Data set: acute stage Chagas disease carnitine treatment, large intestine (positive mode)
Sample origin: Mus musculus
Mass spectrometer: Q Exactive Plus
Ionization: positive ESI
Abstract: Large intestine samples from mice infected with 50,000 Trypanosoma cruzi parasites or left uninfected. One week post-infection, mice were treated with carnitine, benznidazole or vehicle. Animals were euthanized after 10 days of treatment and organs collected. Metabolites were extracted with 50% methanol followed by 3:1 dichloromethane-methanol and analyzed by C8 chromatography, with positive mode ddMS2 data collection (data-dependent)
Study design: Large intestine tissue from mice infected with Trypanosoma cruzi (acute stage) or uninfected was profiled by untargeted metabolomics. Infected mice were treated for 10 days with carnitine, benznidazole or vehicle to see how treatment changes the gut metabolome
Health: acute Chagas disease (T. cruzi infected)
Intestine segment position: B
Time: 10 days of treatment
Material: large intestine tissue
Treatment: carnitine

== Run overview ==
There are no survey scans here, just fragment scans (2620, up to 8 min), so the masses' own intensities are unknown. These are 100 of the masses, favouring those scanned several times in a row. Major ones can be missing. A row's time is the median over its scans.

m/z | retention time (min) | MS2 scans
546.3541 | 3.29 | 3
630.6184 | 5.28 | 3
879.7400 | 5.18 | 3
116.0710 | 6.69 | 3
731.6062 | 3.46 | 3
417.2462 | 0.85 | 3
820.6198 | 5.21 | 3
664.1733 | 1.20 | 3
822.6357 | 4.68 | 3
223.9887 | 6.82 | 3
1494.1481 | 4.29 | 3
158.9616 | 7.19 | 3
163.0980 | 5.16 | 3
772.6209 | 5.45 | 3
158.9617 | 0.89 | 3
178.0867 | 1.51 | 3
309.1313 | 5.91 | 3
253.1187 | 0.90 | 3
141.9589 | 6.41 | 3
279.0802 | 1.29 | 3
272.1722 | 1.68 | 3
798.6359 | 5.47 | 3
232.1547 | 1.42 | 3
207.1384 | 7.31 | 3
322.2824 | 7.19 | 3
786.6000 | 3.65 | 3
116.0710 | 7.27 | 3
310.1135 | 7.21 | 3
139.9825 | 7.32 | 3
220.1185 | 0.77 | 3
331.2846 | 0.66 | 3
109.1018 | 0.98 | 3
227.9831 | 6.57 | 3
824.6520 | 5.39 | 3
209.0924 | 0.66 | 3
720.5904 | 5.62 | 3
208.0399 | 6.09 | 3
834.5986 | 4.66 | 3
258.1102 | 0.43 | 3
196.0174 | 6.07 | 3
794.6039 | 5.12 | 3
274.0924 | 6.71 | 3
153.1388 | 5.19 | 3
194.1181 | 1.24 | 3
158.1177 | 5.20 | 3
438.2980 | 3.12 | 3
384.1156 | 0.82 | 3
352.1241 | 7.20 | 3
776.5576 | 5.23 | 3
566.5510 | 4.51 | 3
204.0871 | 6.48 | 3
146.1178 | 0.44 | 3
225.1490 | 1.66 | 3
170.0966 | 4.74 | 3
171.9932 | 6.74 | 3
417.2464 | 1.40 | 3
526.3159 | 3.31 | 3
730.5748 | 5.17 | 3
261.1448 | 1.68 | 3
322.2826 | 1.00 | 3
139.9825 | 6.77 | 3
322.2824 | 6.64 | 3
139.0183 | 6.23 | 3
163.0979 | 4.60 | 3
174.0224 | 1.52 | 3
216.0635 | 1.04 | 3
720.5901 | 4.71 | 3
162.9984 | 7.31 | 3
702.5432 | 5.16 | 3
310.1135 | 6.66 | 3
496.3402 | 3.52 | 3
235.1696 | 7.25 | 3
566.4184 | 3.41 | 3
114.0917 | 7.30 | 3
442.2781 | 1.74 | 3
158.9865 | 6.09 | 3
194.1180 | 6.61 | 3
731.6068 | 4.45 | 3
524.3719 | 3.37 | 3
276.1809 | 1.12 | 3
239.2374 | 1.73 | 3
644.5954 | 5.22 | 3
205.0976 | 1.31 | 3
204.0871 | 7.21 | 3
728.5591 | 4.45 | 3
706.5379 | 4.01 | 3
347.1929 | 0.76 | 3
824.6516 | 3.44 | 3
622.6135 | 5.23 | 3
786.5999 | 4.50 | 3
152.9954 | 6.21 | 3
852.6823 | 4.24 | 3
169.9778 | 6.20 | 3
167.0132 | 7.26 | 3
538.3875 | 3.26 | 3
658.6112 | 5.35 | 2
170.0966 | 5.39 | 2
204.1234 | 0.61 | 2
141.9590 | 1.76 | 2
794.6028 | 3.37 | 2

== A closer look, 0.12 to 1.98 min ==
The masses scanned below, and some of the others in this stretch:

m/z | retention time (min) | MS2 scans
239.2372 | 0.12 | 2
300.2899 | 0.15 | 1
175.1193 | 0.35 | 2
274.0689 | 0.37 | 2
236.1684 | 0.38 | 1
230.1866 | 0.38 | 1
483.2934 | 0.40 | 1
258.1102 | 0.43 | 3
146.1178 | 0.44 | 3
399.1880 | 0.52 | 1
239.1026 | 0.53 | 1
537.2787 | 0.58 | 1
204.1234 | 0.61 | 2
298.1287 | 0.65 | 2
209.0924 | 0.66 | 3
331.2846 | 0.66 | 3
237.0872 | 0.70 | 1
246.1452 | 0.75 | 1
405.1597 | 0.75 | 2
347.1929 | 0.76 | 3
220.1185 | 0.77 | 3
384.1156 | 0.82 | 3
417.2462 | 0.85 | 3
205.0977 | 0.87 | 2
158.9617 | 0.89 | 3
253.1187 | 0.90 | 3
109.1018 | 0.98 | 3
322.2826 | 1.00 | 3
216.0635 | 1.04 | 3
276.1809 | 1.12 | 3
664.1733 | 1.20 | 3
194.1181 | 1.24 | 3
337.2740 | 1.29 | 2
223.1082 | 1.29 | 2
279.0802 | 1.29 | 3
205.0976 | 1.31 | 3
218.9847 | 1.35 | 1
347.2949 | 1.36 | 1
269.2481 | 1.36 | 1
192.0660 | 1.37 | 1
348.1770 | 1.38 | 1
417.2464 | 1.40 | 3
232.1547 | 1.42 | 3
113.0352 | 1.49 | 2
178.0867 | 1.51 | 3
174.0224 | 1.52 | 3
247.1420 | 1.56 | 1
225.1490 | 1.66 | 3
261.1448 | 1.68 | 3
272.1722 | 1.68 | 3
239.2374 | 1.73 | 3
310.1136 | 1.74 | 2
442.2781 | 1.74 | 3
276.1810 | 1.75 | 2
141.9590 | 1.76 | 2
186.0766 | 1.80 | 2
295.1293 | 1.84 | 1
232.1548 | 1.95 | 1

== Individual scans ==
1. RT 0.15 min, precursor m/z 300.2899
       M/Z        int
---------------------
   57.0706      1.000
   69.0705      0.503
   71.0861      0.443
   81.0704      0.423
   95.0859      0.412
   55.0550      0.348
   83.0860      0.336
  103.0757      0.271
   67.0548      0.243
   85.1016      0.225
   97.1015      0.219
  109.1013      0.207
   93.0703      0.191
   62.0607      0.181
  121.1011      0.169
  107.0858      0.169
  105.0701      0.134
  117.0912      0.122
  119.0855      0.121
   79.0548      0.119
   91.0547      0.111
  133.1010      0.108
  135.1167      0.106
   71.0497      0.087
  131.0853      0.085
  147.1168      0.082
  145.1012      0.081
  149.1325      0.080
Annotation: Peaks explained: 71.0861 C5H11+, 69.0705 C5H9+, 57.0706 C4H9+. Likely Palmitoylethanolamide, CCCCCCCCCCCCCCCC(=O)NCCO or a close isomer (C18H37NO2, [M+H]+).
Candidates for C18H37NO2 [M+H]+, with the chance of each:
Palmitoylethanolamide, CCCCCCCCCCCCCCCC(=O)NCCO, p=0.35
something else, p=0.65

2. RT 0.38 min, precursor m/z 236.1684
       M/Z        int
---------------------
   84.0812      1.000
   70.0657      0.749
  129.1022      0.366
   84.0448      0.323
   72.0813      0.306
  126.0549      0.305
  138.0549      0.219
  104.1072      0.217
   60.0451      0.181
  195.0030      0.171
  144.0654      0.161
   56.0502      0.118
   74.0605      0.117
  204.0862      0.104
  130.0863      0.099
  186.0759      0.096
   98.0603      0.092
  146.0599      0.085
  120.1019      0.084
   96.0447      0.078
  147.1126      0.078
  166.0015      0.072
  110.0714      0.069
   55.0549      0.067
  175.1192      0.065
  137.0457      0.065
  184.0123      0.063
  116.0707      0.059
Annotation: Small ions: 120.1019 C5H14NO2+, 104.1072 C5H14NO+, 74.0605 C3H8NO+, 72.0813 C4H10N+, 60.0451 C2H6NO+. Possible markers: 104.1072 (choline). No confident formula. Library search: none.

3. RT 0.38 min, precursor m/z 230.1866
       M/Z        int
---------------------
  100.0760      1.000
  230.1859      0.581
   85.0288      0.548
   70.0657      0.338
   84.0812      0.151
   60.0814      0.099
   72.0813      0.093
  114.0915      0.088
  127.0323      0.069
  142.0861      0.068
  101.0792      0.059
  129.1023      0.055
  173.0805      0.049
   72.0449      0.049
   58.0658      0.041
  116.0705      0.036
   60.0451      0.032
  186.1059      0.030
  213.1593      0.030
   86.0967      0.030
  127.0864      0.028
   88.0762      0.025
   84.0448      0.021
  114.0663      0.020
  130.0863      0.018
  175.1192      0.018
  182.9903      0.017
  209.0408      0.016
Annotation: Peaks explained: 100.0760 C5H10NO+, 85.0288 C4H5O2+, 84.0812 C5H10N+, 72.0813 C4H10N+, 70.0657 C4H8N+, 60.0814 C3H10N+. Tentative composition C11H24N3O2+.
Candidates for C11H24N3O2 [M]+, with the chance of each:
CC(=O)NCCCCNC(=O)C[N+](C)(C)C (in silico), p=0.14
something else, p=0.86

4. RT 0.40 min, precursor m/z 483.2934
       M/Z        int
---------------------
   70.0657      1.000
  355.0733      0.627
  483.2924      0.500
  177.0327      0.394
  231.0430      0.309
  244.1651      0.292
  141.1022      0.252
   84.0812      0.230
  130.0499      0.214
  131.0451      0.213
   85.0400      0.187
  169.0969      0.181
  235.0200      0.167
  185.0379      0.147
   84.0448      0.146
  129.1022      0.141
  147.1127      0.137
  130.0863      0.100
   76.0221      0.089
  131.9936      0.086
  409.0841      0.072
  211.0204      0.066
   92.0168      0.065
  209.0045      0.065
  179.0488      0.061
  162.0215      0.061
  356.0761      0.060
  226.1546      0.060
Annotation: Fragment formulas: 141.1022 C7H13N2O+, 70.0657 C4H8N+. Likely formula C22H38N6O6 ([M+H]+, ion C22H39N6O6+). Class: Polypeptides.
Candidates for C22H38N6O6 [M+H]+, with the chance of each:
CC(N)C(=O)N1CCCC1C(=O)NC(C)C(=O)N1CCCC1C(=O)NC(CCCCN)C(=O)O (in silico), p=0.22
something else, p=0.78

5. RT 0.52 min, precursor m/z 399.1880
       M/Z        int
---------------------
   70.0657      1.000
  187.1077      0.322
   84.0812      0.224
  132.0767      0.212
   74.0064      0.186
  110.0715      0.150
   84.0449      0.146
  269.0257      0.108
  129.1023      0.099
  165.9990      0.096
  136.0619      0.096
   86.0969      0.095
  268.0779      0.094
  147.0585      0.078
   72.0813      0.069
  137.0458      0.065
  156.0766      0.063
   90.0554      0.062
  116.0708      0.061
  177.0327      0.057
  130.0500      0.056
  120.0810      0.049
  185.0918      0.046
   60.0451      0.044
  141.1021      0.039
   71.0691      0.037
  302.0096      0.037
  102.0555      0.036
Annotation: Fragment formulas: 187.1077 C8H15N2O3+, 132.0767 C4H10N3O2+, 84.0812 C5H10N+, 70.0657 C4H8N+. Likely formula C17H26N4O7 ([M+H]+, ion C17H27N4O7+).

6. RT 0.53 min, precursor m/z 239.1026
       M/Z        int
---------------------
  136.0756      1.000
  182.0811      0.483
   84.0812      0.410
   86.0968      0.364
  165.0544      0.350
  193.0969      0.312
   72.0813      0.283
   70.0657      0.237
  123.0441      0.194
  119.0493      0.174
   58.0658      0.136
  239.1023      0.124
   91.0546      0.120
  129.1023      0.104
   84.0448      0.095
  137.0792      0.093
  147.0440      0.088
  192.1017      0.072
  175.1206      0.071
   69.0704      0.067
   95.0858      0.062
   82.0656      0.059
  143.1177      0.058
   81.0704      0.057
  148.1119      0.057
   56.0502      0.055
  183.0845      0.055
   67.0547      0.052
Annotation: Diagnostic: 136.0756 tyrosine immonium. Tentative: Gly-Tyr (C11H14N2O4, [M+H]+), NCC(=O)NC(Cc1ccc(O)cc1)C(=O)O, or a close isomer.

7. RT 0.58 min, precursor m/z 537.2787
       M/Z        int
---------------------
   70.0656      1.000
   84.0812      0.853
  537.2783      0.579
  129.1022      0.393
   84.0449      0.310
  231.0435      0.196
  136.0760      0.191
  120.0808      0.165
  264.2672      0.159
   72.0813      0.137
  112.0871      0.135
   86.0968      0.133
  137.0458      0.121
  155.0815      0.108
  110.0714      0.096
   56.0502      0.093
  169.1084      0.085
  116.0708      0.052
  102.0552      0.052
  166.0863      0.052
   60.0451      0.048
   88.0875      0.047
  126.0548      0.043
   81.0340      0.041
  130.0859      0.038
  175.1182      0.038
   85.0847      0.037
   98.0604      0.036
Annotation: Small ions: 136.0760 C8H10NO+, 120.0808 C8H10N+, 84.0812 C5H10N+, 84.0449 C4H6NO+, 70.0656 C4H8N+. Possible markers: 136.0760 (tyrosine immonium), 120.0808 (phenylalanine immonium), 84.0812 (lysine or pipecolate immonium). No confident formula. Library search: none.

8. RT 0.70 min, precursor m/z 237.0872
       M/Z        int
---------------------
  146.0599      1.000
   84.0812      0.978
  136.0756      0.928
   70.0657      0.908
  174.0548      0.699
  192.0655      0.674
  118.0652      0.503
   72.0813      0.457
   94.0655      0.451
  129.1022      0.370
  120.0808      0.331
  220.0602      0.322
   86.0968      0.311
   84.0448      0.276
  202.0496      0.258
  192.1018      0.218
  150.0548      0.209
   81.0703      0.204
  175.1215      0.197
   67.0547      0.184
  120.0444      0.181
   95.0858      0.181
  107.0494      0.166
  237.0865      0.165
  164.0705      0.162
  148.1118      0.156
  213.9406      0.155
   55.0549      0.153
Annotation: Fragments: 192.0655 C10H10NO3+, 174.0548 C10H8NO2+, 146.0599 C9H8NO+, 136.0756 C8H10NO+, 84.0812 C5H10N+, 70.0657 C4H8N+. Composition C11H13N2O4+; not identified further.

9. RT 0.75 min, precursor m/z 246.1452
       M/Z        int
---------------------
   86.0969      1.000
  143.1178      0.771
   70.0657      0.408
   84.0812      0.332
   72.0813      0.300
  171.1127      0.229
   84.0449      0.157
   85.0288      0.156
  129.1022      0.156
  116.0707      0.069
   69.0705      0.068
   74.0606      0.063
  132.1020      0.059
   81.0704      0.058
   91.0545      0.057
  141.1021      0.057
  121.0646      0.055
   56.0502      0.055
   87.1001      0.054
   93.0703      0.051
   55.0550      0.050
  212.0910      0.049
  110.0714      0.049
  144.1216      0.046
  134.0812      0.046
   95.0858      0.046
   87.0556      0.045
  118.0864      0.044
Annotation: Peaks explained: 171.1127 C8H15N2O2+, 143.1178 C7H15N2O+, 86.0969 C5H12N+, 84.0812 C5H10N+, 72.0813 C4H10N+, 70.0657 C4H8N+. Likely formula C10H19N3O4 ([M+H]+, ion C10H20N3O4+). Class: Carboxylic acids and derivatives.
Candidates for C10H19N3O4 [M+H]+, with the chance of each:
Gly-Leu-Gly, CC(C)CC(NC(=O)CN)C(=O)NCC(=O)O, p=0.10
Gly-Ile-Gly, CCC(C)C(NC(=O)CN)C(=O)NCC(=O)O, p=0.06
something else, p=0.84

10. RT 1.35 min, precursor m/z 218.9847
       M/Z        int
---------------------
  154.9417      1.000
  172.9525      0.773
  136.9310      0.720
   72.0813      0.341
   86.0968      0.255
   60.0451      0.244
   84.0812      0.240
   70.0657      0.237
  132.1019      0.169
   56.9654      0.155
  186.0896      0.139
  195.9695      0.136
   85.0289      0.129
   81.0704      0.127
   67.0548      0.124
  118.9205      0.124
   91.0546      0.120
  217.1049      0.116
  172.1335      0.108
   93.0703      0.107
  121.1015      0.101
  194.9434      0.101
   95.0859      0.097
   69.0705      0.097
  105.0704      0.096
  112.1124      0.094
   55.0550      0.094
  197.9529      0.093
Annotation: Reads as inorganic or metal-containing ion. A better scan would help confirm this.

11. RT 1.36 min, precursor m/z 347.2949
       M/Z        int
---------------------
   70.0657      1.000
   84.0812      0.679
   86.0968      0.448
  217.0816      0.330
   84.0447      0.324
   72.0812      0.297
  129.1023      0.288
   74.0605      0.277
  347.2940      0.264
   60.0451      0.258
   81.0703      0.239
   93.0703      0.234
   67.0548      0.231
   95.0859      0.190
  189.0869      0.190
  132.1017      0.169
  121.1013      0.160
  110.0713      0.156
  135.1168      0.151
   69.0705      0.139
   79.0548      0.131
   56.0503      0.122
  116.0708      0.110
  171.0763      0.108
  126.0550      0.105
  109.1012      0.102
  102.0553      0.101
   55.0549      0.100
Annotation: Small ions: 86.0968 C5H12N+, 84.0812 C5H10N+, 84.0447 C4H6NO+, 72.0812 C4H10N+, 70.0657 C4H8N+. Possible markers: 86.0968 (leucine or isoleucine immonium), 84.0812 (lysine or pipecolate immonium), 84.0447 (glutamate or glutamine fragment). No confident formula. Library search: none.

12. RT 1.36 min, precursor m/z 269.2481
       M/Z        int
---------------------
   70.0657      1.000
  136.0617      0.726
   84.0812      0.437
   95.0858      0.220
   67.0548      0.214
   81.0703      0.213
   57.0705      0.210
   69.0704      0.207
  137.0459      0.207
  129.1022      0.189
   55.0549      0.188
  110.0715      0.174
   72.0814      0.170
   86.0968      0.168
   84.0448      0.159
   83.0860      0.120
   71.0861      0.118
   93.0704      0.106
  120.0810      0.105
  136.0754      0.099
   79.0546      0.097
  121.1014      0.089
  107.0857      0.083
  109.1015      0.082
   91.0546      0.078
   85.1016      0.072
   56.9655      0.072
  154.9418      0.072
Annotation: Small ions: 95.0858 C7H11+, 81.0703 C6H9+, 69.0704 C5H9+, 67.0548 C5H7+, 57.0705 C4H9+. No confident formula. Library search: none.

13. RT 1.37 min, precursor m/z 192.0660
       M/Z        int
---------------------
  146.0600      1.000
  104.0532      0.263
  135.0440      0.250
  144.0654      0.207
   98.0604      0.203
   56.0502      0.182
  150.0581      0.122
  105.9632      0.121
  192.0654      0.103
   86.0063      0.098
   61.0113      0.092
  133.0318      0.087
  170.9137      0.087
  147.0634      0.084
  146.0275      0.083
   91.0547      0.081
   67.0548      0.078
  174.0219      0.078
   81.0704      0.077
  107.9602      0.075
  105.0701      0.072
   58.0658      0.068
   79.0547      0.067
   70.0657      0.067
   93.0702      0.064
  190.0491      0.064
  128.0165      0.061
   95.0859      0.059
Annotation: Losses from the precursor: CH2O2 to 146.0600. Fragment formulas: 146.0600 C9H8NO+, 135.0440 C8H7O2+, 91.0547 C7H7+, 56.0502 C3H6N+. [M+H]+ of C10H9NO3; a weak lead is 5-hydroxyindole-3-acetic acid, O=C(O)Cc1c[nH]c2ccc(O)cc12 or something close to it.
Candidates for C10H9NO3 [M+H]+, with the chance of each:
5-hydroxyindole-3-acetic acid, O=C(O)Cc1c[nH]c2ccc(O)cc12, p=0.43
something else, p=0.57

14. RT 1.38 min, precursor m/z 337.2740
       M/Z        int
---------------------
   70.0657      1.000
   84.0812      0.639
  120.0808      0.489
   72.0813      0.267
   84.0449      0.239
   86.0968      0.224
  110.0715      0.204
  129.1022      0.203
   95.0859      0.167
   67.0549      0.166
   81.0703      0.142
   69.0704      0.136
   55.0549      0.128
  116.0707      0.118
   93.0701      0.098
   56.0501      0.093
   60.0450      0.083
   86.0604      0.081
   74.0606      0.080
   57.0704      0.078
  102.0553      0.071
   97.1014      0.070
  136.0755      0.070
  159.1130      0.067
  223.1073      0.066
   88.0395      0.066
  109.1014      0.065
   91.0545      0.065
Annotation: Small ions: 120.0808 C8H10N+, 84.0812 C5H10N+, 84.0449 C4H6NO+, 72.0813 C4H10N+, 70.0657 C4H8N+. Possible markers: 120.0808 (phenylalanine immonium), 84.0812 (lysine or pipecolate immonium), 84.0449 (glutamate or glutamine fragment). No confident formula. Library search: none.

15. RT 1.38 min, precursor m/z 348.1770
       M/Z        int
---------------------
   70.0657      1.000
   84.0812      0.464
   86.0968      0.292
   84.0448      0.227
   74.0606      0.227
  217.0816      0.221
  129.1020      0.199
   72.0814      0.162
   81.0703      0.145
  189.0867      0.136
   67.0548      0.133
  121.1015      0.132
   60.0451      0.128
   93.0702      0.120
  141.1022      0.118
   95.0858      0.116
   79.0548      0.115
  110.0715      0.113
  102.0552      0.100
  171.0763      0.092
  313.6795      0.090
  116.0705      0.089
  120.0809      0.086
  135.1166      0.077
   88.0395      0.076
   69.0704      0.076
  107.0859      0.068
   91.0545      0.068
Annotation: Fragments: 86.0968 C5H12N+, 84.0812 C5H10N+, 70.0657 C4H8N+. Likely formula C14H25N3O7 ([M+H]+, ion C14H26N3O7+).
Candidates for C14H25N3O7 [M+H]+, with the chance of each:
Thr-Asp-Leu, CC(C)CC(NC(=O)C(CC(=O)O)NC(=O)C(N)C(C)O)C(=O)O, p=0.08
Thr-Asp-Ile, CCC(C)C(NC(=O)C(CC(=O)O)NC(=O)C(N)C(C)O)C(=O)O, p=0.05
Ser-Glu-Leu, CC(C)CC(NC(=O)C(CCC(=O)O)NC(=O)C(N)CO)C(=O)O, p=0.05
something else, p=0.82

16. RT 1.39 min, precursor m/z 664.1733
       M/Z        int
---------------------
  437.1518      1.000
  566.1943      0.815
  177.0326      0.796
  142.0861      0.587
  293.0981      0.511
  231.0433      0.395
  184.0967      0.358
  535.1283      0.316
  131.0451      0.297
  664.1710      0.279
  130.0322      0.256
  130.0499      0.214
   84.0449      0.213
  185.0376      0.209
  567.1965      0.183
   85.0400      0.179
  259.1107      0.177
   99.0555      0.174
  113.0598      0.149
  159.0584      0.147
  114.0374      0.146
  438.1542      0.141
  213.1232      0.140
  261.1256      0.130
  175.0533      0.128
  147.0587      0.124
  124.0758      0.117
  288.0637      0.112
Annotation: Small ions: 130.0499 C5H8NO3+, 99.0555 C4H7N2O+, 85.0400 C3H5N2O+, 84.0449 C4H6NO+. Possible markers: 84.0449 (glutamate or glutamine fragment). No confident formula. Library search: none.

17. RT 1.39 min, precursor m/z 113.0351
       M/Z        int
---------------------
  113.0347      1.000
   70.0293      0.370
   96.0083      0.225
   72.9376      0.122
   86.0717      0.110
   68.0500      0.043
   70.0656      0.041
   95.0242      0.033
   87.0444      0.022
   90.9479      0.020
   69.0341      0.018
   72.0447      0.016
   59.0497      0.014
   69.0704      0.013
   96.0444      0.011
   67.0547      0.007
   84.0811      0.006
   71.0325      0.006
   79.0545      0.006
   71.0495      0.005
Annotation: Losses from the precursor: NH3 to 96.0083, HNCO to 70.0293. Fragment formulas: 96.0083 C4H2NO2+, 70.0293 C3H4NO+. [M+H]+ of C4H4N2O2, probably Uracil, O=c1cc[nH]c(=O)[nH]1.
Candidates for C4H4N2O2 [M+H]+, with the chance of each:
Uracil, O=c1cc[nH]c(=O)[nH]1, p=0.76
something else, p=0.24

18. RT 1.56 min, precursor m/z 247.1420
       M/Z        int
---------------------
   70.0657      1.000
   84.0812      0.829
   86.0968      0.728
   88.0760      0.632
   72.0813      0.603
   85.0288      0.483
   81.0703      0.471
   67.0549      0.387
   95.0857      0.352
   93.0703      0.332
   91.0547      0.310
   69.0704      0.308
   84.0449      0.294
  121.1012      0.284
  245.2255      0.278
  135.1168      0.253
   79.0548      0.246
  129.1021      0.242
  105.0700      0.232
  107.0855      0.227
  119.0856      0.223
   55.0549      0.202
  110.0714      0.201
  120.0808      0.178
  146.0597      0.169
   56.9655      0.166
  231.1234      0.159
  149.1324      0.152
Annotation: Small ions: 88.0760 C4H10NO+, 86.0968 C5H12N+, 84.0812 C5H10N+, 72.0813 C4H10N+, 70.0657 C4H8N+. Possible markers: 86.0968 (leucine or isoleucine immonium), 84.0812 (lysine or pipecolate immonium), 70.0657 (proline immonium). No confident formula. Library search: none.

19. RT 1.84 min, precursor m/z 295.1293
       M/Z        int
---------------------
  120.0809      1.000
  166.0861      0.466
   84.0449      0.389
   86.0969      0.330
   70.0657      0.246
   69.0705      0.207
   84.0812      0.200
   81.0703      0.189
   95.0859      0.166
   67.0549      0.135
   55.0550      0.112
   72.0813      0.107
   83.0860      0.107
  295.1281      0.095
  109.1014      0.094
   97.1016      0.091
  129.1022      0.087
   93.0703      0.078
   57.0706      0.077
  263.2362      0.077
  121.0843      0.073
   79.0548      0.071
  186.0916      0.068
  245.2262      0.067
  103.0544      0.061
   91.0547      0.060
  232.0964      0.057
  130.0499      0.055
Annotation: Fragment formulas: 166.0861 C9H12NO2+, 120.0809 C8H10N+, 86.0969 C5H12N+, 84.0449 C4H6NO+, 70.0657 C4H8N+, 69.0705 C5H9+. C14H18N2O5, seen as [M+H]+; assigned to Glutamylphenylalanine, NC(CCC(=O)NC(Cc1ccccc1)C(=O)O)C(=O)O.
Candidates for C14H18N2O5 [M+H]+, with the chance of each:
Glutamylphenylalanine, NC(CCC(=O)NC(Cc1ccccc1)C(=O)O)C(=O)O, p=1.00
something else, p=0.00

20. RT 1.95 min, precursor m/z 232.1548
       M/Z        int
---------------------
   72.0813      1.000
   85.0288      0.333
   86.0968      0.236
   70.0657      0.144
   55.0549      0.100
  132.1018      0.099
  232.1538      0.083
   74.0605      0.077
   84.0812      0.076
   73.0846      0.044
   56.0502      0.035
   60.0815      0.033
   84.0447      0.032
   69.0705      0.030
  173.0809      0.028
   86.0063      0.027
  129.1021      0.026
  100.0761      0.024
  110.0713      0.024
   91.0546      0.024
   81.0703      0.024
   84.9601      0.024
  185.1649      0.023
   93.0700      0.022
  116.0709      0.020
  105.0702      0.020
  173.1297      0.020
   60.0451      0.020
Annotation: Peaks explained: 132.1018 C6H14NO2+, 86.0968 C5H12N+, 85.0288 C4H5O2+, 72.0813 C4H10N+, 70.0657 C4H8N+, 55.0549 C4H7+. Composition C11H22NO4+; not identified further.

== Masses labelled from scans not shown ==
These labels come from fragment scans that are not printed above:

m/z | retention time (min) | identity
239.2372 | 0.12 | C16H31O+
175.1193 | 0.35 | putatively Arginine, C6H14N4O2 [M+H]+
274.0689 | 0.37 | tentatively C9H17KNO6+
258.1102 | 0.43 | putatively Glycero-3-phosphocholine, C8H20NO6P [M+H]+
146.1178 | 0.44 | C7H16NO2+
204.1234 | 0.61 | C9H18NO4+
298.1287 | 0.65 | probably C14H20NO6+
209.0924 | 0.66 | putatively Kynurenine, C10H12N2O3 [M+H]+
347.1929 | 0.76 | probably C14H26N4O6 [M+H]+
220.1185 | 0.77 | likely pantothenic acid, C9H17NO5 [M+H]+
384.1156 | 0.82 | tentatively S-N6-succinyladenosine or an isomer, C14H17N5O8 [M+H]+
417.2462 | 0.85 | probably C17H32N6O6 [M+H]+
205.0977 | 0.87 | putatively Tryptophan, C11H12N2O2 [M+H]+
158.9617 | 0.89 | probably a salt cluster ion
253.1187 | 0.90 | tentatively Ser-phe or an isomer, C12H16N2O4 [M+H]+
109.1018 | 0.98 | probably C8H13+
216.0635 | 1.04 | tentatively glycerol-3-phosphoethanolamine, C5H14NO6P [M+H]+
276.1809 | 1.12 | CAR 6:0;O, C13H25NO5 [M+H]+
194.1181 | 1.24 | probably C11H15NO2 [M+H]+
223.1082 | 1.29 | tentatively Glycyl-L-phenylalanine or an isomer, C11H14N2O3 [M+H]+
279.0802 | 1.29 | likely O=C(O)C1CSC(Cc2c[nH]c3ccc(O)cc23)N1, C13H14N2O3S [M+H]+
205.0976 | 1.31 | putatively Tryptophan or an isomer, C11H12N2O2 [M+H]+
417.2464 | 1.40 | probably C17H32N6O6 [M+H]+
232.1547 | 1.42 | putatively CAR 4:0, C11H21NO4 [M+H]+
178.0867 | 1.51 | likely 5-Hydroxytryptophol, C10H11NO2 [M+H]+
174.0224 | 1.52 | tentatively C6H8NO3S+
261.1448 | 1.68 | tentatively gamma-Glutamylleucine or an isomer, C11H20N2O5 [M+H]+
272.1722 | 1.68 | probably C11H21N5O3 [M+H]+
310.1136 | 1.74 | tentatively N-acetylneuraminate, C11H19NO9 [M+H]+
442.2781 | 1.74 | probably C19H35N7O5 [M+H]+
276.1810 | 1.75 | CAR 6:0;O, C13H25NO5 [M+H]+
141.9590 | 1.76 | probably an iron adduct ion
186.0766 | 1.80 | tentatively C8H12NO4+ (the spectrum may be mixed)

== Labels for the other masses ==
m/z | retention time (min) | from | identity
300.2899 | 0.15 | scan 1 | likely Palmitoylethanolamide or an isomer, C18H37NO2 [M+H]+
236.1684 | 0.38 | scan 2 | unknown
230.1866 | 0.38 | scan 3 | tentatively C11H24N3O2+
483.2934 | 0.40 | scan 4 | probably C22H38N6O6 [M+H]+
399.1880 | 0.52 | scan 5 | probably C17H26N4O7 [M+H]+
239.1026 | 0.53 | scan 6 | tentatively Gly-Tyr or an isomer, C11H14N2O4 [M+H]+
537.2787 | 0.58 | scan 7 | unknown
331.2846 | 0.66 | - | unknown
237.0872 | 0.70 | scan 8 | C11H13N2O4+
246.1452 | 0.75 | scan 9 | probably C10H19N3O4 [M+H]+
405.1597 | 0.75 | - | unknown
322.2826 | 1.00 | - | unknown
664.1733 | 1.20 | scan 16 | unknown
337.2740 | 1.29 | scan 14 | unknown
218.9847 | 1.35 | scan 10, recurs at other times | probably an inorganic or metal-containing ion (perhaps background, or a peak's tail)
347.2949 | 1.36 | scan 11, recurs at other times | unknown (perhaps background, or a peak's tail)
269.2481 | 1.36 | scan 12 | unknown
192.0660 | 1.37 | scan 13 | tentatively 5-hydroxyindole-3-acetic acid or an isomer, C10H9NO3 [M+H]+
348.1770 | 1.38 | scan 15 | probably C14H25N3O7 [M+H]+
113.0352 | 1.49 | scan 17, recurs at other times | likely Uracil, C4H4N2O2 [M+H]+ (perhaps background, or a peak's tail)
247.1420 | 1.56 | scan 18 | unknown
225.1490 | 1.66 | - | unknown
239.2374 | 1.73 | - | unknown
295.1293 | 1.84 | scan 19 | Glutamylphenylalanine, C14H18N2O5 [M+H]+
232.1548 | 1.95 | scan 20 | C11H22NO4+